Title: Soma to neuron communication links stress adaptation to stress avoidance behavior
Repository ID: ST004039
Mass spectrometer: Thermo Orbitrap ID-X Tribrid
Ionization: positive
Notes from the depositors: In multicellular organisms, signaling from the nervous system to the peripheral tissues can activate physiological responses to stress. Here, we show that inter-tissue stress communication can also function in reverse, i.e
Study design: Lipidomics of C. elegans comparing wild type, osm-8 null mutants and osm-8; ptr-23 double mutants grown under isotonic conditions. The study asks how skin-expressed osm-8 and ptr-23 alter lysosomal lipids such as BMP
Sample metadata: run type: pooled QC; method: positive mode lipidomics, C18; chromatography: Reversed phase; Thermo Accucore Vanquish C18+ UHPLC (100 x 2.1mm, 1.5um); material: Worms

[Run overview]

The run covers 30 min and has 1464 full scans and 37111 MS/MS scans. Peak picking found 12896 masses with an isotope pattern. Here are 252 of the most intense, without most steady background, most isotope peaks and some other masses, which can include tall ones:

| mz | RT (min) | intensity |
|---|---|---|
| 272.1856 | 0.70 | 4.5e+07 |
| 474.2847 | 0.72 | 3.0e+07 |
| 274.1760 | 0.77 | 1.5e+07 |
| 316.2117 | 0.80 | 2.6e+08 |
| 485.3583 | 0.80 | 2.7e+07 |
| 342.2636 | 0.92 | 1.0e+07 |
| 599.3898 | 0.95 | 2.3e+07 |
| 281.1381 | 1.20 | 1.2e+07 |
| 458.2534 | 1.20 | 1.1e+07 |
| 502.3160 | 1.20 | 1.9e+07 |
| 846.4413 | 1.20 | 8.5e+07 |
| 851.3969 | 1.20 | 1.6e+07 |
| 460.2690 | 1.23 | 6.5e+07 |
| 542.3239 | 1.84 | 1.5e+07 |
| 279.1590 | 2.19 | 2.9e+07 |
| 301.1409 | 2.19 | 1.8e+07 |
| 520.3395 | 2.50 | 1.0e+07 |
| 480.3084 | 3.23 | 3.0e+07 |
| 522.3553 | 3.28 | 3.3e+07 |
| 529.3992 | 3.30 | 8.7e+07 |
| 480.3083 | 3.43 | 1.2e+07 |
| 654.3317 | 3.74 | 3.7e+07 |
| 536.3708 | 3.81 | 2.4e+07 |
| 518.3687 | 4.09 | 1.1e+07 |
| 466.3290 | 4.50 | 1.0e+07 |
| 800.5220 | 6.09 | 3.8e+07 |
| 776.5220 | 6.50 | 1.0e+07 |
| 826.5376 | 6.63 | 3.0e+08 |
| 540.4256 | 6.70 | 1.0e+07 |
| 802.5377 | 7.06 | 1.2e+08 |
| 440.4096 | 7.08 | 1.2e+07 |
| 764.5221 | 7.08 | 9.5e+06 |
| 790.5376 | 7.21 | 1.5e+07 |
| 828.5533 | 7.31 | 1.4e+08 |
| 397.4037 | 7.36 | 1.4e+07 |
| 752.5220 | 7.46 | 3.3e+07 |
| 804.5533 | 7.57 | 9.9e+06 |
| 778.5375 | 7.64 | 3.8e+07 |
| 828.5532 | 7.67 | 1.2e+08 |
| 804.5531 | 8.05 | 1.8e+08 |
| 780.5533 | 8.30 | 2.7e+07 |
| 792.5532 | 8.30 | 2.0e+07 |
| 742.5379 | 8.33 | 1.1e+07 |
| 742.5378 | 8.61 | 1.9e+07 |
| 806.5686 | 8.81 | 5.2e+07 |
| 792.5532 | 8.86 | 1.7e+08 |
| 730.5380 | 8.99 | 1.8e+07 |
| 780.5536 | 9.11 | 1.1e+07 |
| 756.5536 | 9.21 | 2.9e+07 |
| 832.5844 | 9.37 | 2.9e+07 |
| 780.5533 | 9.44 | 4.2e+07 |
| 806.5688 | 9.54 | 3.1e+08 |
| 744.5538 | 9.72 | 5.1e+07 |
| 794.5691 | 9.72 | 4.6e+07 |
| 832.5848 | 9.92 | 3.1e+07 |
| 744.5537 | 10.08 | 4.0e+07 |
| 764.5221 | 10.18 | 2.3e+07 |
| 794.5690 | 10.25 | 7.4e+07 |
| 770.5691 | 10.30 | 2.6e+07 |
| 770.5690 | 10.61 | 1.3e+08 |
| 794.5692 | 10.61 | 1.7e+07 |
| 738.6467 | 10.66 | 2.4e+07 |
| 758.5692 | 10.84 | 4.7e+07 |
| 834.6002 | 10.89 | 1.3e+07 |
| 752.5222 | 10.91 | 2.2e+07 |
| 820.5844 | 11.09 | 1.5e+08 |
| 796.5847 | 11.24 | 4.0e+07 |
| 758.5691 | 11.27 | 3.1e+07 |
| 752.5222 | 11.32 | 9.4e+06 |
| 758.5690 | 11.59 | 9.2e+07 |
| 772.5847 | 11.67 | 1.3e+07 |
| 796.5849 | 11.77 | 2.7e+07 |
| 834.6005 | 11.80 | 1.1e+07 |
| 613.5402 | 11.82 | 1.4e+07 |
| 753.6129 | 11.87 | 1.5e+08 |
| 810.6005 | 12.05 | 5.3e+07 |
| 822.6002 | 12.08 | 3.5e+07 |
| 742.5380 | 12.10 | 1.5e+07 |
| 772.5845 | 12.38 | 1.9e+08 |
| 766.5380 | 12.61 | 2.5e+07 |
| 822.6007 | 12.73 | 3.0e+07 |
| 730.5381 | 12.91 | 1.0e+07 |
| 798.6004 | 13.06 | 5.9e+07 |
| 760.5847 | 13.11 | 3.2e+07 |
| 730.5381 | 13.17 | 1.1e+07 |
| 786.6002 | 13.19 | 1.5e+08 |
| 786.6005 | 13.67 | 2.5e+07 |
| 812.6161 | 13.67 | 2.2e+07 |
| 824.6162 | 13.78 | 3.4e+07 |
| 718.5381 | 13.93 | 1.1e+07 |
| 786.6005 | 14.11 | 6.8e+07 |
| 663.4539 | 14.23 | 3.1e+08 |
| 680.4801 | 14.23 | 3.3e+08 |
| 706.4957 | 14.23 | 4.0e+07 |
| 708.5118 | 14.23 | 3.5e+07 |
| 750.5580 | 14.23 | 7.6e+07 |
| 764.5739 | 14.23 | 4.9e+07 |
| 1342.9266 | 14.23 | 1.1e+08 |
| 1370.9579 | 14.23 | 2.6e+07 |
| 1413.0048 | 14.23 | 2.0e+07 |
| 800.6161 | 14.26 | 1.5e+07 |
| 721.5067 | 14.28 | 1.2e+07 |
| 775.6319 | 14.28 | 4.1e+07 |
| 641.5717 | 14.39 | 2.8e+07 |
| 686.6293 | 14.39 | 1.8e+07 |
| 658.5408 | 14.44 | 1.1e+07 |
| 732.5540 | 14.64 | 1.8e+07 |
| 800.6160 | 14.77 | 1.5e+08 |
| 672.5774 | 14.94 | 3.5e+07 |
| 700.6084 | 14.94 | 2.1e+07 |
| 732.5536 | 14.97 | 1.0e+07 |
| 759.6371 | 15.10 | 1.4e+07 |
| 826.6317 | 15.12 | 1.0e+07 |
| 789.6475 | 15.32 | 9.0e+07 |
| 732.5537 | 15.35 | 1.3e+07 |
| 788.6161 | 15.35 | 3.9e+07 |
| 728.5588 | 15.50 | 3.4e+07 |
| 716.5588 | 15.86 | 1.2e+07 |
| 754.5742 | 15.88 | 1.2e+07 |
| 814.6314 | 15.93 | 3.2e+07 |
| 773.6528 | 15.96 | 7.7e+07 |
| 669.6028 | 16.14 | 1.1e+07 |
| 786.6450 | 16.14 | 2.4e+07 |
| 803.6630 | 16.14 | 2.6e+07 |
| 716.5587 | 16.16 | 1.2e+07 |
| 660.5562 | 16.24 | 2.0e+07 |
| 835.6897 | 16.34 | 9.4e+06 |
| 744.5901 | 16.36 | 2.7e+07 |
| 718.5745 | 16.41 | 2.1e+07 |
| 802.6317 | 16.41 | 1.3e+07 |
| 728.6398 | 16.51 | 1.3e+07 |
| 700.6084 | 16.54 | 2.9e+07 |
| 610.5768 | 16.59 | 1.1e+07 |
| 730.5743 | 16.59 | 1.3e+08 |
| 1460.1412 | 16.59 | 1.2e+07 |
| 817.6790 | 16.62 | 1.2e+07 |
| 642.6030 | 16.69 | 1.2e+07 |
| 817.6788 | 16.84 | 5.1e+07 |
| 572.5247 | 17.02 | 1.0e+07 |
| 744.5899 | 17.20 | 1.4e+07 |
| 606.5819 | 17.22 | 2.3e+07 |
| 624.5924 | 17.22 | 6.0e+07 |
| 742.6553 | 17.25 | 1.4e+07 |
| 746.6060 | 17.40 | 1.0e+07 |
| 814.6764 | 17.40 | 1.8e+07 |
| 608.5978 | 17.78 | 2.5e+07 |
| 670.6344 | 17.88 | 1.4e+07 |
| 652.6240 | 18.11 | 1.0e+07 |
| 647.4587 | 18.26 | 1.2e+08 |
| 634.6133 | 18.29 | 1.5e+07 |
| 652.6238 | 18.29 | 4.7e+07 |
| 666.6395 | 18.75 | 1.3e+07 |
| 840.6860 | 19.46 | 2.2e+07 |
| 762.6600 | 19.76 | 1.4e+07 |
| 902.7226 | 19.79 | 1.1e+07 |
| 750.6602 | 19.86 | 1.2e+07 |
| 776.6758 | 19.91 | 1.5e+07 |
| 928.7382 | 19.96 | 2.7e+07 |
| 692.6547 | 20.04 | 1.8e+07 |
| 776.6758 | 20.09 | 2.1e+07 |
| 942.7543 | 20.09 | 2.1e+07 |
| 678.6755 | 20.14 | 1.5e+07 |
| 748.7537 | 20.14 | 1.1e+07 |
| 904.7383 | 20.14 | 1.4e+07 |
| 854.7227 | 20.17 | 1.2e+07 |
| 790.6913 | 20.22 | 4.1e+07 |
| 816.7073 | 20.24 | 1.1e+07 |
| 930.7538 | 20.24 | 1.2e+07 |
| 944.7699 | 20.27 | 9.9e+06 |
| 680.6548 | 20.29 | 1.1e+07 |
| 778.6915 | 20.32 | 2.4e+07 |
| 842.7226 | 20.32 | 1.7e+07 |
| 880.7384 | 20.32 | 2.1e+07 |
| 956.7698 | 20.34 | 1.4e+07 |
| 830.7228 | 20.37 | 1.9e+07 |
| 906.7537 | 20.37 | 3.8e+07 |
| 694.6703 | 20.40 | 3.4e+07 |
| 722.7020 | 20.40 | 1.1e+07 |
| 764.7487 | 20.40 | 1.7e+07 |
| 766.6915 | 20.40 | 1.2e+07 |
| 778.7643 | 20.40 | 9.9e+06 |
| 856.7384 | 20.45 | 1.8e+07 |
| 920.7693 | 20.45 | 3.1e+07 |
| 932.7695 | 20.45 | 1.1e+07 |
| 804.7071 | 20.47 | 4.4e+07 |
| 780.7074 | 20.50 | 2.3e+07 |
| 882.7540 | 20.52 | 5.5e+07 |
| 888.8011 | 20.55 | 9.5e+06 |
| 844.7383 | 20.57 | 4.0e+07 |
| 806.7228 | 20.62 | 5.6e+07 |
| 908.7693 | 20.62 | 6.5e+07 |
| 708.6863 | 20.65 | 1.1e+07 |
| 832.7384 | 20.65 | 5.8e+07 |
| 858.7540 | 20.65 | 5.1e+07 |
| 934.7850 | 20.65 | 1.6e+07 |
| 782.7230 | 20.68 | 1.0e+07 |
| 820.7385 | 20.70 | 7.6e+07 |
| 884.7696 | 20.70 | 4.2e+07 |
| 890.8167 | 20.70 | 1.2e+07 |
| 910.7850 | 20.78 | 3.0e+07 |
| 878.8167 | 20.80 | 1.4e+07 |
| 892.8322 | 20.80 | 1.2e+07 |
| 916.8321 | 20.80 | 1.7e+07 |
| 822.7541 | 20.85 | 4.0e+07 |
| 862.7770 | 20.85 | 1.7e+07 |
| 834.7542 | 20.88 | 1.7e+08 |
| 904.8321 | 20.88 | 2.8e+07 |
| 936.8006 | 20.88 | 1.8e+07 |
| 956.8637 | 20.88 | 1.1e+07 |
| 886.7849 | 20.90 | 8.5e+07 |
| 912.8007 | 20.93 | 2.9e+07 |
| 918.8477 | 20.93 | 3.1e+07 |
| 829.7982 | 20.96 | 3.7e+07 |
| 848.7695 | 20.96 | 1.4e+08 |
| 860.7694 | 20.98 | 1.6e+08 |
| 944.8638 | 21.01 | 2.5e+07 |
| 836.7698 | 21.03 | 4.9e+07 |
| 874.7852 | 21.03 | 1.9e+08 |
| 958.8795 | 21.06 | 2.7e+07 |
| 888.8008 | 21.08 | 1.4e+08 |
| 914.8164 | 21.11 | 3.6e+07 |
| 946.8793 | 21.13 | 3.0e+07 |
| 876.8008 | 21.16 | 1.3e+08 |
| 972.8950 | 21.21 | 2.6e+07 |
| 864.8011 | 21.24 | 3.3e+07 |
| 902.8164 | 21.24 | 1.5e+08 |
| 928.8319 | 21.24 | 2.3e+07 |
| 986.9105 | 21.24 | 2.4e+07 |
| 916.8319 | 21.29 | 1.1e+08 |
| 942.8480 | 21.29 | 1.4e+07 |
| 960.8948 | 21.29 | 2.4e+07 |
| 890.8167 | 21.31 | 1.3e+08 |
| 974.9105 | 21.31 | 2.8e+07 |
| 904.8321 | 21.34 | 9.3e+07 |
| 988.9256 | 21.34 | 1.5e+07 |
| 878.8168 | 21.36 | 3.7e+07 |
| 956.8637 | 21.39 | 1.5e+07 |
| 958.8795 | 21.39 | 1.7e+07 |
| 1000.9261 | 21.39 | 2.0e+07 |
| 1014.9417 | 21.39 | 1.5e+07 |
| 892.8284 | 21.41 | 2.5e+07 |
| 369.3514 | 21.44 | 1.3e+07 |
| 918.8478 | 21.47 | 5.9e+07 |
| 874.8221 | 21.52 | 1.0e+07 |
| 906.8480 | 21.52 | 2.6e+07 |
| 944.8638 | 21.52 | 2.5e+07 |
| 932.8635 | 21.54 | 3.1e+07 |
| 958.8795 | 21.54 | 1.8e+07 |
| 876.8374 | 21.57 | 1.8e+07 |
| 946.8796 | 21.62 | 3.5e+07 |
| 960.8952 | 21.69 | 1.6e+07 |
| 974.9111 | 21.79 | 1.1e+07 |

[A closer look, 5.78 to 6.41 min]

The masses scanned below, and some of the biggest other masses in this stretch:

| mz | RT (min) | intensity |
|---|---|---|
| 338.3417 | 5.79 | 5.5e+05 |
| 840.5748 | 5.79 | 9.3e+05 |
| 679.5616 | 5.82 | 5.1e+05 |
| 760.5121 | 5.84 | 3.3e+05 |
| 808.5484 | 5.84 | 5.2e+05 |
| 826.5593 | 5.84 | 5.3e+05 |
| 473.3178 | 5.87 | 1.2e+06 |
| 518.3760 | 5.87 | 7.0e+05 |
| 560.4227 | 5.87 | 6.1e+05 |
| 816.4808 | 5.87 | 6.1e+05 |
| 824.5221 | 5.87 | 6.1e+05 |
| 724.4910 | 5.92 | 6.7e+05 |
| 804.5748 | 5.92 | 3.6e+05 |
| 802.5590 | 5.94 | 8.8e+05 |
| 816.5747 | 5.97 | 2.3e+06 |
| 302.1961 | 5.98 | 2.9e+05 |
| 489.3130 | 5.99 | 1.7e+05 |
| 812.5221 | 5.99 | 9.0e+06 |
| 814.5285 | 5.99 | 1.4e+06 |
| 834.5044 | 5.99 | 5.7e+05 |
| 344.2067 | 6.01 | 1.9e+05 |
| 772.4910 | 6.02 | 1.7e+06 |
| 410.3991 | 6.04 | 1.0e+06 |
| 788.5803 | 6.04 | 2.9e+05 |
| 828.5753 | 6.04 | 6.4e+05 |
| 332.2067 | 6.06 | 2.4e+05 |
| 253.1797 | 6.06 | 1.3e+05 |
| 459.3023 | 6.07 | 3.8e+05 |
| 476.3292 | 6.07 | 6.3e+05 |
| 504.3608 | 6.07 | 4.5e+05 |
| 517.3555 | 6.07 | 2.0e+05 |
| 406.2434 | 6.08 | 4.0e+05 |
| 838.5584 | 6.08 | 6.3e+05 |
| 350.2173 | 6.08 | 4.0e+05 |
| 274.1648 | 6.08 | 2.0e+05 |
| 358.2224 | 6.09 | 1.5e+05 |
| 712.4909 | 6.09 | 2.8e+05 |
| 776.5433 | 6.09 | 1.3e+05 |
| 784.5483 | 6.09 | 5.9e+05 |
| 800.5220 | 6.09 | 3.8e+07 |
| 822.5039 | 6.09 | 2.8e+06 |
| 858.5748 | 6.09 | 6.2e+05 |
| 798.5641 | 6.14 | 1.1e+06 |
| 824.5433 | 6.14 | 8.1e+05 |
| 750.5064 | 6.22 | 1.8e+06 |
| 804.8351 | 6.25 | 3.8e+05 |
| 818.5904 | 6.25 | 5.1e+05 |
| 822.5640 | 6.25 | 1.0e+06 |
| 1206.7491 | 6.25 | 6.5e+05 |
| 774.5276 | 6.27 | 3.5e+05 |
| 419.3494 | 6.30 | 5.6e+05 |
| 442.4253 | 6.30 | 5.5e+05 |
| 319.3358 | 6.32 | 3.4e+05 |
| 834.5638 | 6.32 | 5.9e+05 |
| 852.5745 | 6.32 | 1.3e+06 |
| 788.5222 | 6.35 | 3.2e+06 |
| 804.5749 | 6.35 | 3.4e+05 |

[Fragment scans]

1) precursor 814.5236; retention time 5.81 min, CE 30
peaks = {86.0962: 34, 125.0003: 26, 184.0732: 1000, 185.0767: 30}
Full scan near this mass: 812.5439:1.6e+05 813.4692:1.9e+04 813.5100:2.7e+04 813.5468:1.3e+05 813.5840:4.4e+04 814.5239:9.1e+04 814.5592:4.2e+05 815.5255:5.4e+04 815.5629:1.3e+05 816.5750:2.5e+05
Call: Tentative composition C43H77NO11P+. Estimated probability 0.68. Likely class: Glycerophospholipids. The spectrum may be mixed.
Fragment ions: 184.0732 C5H15NO4P+

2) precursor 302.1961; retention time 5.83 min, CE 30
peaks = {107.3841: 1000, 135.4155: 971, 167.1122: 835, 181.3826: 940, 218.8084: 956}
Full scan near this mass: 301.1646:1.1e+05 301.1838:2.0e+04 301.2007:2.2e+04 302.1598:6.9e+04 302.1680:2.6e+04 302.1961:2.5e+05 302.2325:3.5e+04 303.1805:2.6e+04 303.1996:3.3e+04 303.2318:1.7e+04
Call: Tentative composition C15H28NO5+. A better scan would help confirm this. Some main peaks are unassigned, so the spectrum may be mixed.

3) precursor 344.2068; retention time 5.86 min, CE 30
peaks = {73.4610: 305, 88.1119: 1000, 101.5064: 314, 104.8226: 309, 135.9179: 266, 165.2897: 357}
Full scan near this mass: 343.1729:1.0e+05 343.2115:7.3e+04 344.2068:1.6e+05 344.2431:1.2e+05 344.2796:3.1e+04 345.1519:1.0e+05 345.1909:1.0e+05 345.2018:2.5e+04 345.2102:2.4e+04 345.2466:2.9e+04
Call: Tentative composition C17H30NO6+. A better scan would help confirm this. Some main peaks are unassigned, so the spectrum may be mixed. The spectrum may be mixed.

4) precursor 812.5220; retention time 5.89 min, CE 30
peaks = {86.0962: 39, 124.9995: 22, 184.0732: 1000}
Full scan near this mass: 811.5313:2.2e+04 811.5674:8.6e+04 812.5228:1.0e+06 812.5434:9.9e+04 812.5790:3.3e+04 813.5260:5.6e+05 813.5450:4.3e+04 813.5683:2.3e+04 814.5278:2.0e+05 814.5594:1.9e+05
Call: Tentative composition C47H75NO8P+.
Fragment ions: 184.0732 C5H15NO4P+

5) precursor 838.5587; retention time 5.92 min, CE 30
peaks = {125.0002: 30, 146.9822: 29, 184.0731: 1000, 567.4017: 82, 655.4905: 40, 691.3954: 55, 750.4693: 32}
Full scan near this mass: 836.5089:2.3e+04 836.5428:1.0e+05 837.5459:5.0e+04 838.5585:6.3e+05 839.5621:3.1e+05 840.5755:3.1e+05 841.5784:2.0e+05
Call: [M+H]+ of C46H80NO10P; a weak lead is CCCCCCCCC=CCC=CC=CC(O)CCCC(=O)OCC(COP(=O)([O-])OCC[N+](C)(C)C)OC(=O)CCCCCCCCc1oc(CCC)c(C)c1C or something close to it. Estimated probability 0.51. Likely class: Glycerophospholipids.
Fragment ions: 184.0731 C5H15NO4P+; 567.4017 C29H60O8P+

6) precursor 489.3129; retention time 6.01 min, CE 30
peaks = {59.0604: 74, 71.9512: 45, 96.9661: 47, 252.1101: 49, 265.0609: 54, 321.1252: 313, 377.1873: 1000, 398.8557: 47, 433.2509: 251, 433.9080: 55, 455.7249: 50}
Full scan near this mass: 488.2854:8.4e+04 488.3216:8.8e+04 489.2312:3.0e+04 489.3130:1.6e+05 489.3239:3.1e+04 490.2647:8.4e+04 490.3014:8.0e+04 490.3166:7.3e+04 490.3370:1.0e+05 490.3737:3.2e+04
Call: Ion C29H46O4P+, likely [M+H]+ of C29H45O4P; structure open. Estimated probability 0.90.
Fragment ions: 321.1252 C17H22O4P+ (loss of C12H24); 377.1873 C21H30O4P+ (loss of C8H16)
Chance of each structure for C29H45O4P [M+H]+: bis(2,4-ditert-butylphenyl) methyl phosphate, COP(=O)(Oc1ccc(C(C)(C)C)cc1C(C)(C)C)Oc1ccc(C(C)(C)C)cc1C(C)(C)C (37%); none of these (63%)

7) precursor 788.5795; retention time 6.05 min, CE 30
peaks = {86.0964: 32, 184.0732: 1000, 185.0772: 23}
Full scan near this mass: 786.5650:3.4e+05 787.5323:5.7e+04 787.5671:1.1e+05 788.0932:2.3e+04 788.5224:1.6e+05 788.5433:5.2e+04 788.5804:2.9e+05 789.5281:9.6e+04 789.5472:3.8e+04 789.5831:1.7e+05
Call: Tentative composition C43H83NO9P+.
Fragment ions: 184.0732 C5H15NO4P+

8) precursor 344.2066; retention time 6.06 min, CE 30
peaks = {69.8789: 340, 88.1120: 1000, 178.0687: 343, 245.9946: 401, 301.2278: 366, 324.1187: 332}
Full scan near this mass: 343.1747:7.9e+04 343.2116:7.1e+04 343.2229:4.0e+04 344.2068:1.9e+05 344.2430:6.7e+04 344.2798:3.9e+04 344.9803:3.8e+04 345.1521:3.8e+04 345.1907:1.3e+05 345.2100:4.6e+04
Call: Tentative composition C17H30NO6+. This ion alone may not settle the call. Some main peaks are unassigned, so the spectrum may be mixed. The spectrum may be mixed.

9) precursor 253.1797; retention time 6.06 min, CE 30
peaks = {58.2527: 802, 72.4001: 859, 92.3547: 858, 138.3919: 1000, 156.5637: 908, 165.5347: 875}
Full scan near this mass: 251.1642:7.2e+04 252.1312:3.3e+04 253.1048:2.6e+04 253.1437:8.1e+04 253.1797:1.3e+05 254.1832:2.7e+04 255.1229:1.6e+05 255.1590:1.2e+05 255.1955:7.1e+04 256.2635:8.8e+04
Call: Tentative composition C15H25O3+. A better scan would help confirm this. Some main peaks are unassigned, so the spectrum may be mixed.

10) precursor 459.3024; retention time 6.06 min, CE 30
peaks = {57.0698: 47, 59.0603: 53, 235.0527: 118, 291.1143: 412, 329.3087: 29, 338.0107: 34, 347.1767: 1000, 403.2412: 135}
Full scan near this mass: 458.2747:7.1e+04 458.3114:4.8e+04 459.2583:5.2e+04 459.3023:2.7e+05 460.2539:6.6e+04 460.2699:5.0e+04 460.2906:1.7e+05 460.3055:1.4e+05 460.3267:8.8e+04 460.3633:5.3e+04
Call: Tentative composition C28H44O3P+. Estimated probability 0.78. Likely class: Benzene and substituted derivatives.
Fragment ions: 57.0698 C4H9+; 291.1143 C16H20O3P+ (loss of C12H24); 347.1767 C20H28O3P+ (loss of C8H16)
Chance of each structure for C28H43O3P [M+H]+: bis(2,4-ditert-butylphenyl) hydrogen phosphite, CC(C)(C)c1ccc(OP(O)Oc2ccc(C(C)(C)C)cc2C(C)(C)C)c(C(C)(C)C)c1 (45%); none of these (55%)

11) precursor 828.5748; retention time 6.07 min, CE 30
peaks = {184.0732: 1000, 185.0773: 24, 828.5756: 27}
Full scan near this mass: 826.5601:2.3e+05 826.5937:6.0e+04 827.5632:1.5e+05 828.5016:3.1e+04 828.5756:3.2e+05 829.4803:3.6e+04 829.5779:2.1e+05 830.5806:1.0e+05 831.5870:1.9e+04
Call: Tentative composition C45H83NO10P+. Estimated probability 0.53.
Fragment ions: 184.0732 C5H15NO4P+; 828.5756 C45H83NO10P+ precursor

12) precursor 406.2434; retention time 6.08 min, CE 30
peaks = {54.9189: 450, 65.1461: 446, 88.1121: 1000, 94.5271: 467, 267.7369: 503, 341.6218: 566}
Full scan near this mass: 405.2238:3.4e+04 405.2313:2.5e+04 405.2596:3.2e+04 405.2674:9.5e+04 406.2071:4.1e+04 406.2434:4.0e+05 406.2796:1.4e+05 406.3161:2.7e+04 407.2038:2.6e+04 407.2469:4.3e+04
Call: Tentative composition C19H36NO8+. A better scan would help confirm this. Some main peaks are unassigned, so the spectrum may be mixed.

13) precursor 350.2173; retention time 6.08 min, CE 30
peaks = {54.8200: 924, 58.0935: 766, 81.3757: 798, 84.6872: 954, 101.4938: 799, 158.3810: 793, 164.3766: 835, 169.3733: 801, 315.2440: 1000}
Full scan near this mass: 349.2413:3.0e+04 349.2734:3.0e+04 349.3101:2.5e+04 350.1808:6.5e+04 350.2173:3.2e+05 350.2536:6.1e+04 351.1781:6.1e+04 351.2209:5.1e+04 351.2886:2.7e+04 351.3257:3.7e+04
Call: Composition C16H32NO7+; not identified further. A better scan would help confirm this. Some main peaks are unassigned, so the spectrum may be mixed.

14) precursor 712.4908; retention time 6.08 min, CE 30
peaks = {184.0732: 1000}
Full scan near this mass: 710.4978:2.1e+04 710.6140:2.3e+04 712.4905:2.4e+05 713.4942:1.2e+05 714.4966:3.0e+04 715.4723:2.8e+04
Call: Tentative composition C39H71NO8P+. Estimated probability 0.87. Likely class: Glycerophospholipids.
Fragment ions: 184.0732 C5H15NO4P+

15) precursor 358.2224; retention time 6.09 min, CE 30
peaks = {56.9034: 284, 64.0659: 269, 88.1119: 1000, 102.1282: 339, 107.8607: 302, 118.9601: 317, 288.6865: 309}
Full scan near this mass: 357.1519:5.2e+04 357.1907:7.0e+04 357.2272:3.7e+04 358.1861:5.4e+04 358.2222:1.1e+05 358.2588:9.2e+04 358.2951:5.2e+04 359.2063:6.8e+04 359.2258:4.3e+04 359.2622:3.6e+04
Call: Tentative composition C18H32NO6+. A better scan would help confirm this. Some main peaks are unassigned, so the spectrum may be mixed. The spectrum may be mixed.

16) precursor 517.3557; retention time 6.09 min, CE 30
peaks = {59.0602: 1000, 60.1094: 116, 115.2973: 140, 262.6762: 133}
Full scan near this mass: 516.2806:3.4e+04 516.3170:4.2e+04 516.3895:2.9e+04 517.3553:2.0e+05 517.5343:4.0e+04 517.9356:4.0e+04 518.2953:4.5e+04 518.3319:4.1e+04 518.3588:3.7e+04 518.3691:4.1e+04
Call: Tentative composition C30H50N2O3P+. This ion alone may not settle the call. Estimated probability 0.75.
Fragment ions: 59.0602 C2H7N2+

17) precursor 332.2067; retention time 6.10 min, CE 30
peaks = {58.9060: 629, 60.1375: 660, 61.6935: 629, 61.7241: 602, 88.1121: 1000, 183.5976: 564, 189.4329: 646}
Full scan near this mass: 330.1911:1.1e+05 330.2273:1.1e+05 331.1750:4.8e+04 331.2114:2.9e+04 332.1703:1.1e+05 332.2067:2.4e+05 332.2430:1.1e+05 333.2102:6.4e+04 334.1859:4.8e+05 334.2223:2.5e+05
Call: Tentative composition C16H30NO6+. A better scan would help confirm this. Some main peaks are unassigned, so the spectrum may be mixed.

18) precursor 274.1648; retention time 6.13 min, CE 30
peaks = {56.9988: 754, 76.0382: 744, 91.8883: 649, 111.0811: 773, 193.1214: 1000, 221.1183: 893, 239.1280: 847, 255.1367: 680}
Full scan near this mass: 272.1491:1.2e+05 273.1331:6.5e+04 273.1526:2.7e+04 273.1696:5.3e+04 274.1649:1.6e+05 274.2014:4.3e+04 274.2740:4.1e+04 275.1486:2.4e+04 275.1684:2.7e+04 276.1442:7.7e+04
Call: Composition C13H24NO5+; not identified further. A better scan would help confirm this. Estimated probability 0.92.
Fragment ions: 76.0382 C2H6NO2+ (loss of C11H18O3); 111.0811 C7H11O+ (loss of C6H13NO4); 193.1214 C12H17O2+; 239.1280 C13H19O4+ (loss of H2O + NH3)

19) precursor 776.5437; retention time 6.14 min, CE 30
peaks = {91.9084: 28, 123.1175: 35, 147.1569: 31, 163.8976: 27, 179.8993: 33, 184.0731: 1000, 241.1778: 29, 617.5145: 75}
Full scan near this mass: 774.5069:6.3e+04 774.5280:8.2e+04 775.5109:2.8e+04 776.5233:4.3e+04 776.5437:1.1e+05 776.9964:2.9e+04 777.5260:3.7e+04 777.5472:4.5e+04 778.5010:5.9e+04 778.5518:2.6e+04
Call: A weak lead: PS 35:1, C41H78NO10P, [M+H]+. Estimated probability 0.50.
Fragment ions: 184.0731 C5H15NO4P+; 617.5145 C39H69O5+

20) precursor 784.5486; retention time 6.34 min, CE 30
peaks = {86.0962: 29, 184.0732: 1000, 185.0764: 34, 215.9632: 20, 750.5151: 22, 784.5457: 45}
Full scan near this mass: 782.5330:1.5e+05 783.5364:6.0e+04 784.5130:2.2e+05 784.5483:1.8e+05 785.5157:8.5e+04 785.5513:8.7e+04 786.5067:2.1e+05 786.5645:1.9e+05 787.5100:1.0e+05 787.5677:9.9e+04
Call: Tentative composition C43H79NO9P+.
Fragment ions: 184.0732 C5H15NO4P+; 784.5457 C43H79NO9P+ precursor

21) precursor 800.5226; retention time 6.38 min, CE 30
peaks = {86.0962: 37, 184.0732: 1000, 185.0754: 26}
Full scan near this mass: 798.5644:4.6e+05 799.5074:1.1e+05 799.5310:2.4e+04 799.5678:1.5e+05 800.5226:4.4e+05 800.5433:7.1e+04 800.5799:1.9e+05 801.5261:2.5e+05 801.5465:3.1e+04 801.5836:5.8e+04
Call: phosphatidylcholine; PC 38:9; C46H74NO8P; [M+H]+.
Fragment ions: 184.0732 C5H15NO4P+

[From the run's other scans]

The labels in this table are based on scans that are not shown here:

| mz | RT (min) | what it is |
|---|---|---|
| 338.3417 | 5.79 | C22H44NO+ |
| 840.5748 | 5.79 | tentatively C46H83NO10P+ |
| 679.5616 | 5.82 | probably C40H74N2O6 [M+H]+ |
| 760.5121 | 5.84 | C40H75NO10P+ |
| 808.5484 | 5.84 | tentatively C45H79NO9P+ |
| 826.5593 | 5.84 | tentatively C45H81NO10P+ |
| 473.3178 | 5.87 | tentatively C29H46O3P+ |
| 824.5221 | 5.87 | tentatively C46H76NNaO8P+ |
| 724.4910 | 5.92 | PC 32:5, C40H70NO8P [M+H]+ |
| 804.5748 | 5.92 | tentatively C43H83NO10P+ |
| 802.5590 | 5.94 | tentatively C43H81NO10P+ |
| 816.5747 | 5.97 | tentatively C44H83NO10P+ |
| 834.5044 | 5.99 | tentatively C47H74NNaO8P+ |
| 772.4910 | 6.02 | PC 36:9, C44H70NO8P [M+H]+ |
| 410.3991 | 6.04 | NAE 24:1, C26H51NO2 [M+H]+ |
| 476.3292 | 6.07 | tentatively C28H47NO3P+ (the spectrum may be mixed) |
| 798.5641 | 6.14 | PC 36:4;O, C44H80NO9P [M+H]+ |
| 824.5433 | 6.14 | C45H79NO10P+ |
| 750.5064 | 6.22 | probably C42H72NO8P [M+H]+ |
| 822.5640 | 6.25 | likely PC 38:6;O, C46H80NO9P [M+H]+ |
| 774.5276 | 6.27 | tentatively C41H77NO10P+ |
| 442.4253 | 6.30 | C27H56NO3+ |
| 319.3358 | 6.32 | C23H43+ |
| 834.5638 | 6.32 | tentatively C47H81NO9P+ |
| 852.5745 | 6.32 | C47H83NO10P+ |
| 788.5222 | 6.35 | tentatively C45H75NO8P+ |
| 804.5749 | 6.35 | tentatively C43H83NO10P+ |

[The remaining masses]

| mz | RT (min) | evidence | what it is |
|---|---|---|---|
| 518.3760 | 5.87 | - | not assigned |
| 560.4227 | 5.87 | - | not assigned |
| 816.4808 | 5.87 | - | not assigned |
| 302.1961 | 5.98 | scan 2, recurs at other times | tentatively C15H28NO5+ (the spectrum may be mixed) (perhaps background, or a peak's tail) |
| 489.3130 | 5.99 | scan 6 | probably C29H45O4P [M+H]+ |
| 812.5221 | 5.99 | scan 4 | tentatively C47H75NO8P+ |
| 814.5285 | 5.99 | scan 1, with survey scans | probably an isotope peak of 812.5221, and not the ion that its scan alone suggests |
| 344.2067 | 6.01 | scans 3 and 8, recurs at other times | tentatively C17H30NO6+ (the spectrum may be mixed) (perhaps background, or a peak's tail) |
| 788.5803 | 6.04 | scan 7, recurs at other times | tentatively C43H83NO9P+ (perhaps background, or a peak's tail) |
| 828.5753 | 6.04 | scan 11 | tentatively C45H83NO10P+ |
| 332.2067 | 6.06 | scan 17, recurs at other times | tentatively C16H30NO6+ (the spectrum may be mixed) (perhaps background, or a peak's tail) |
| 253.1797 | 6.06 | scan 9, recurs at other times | tentatively C15H25O3+ (the spectrum may be mixed) (perhaps background, or a peak's tail) |
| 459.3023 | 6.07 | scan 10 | tentatively C28H44O3P+ |
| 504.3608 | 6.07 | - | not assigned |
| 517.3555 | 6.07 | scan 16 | tentatively C30H50N2O3P+ |
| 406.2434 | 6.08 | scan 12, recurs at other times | tentatively C19H36NO8+ (the spectrum may be mixed) (perhaps background, or a peak's tail) |
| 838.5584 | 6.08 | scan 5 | tentatively CCCCCCCCC=CCC=CC=CC(O)CCCC(=O)OCC(COP(=O)([O-])OCC[N+](C)(C)C)OC(=O)CCCCCCCCc1oc(CCC)c(C)c1C or an isomer, C46H80NO10P [M+H]+ |
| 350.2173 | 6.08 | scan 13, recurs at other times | probably C16H32NO7+ (the spectrum may be mixed) (perhaps background, or a peak's tail) |
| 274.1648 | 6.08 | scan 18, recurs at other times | probably C13H24NO5+ (perhaps background, or a peak's tail) |
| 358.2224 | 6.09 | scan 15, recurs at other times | tentatively C18H32NO6+ (the spectrum may be mixed) (perhaps background, or a peak's tail) |
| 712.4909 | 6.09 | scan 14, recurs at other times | tentatively C39H71NO8P+ (perhaps background, or a peak's tail) |
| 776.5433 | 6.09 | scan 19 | tentatively PS 35:1, C41H78NO10P [M+H]+ |
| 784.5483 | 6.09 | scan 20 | tentatively C43H79NO9P+ |
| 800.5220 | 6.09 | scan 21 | PC 38:9, C46H74NO8P [M+H]+ |
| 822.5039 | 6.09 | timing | probably [M+Na]+ of the molecule that gives 800.5220 (PC 38:9) |
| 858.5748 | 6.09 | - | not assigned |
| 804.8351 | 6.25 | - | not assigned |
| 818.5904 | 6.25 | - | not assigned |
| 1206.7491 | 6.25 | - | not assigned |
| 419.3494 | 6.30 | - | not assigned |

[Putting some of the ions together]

- At 6.09 min, 2 masses probably come from one molecule, PC 38:9 (C46H74NO8P): 800.5220 [M+H]+ and 822.5039 [M+Na]+.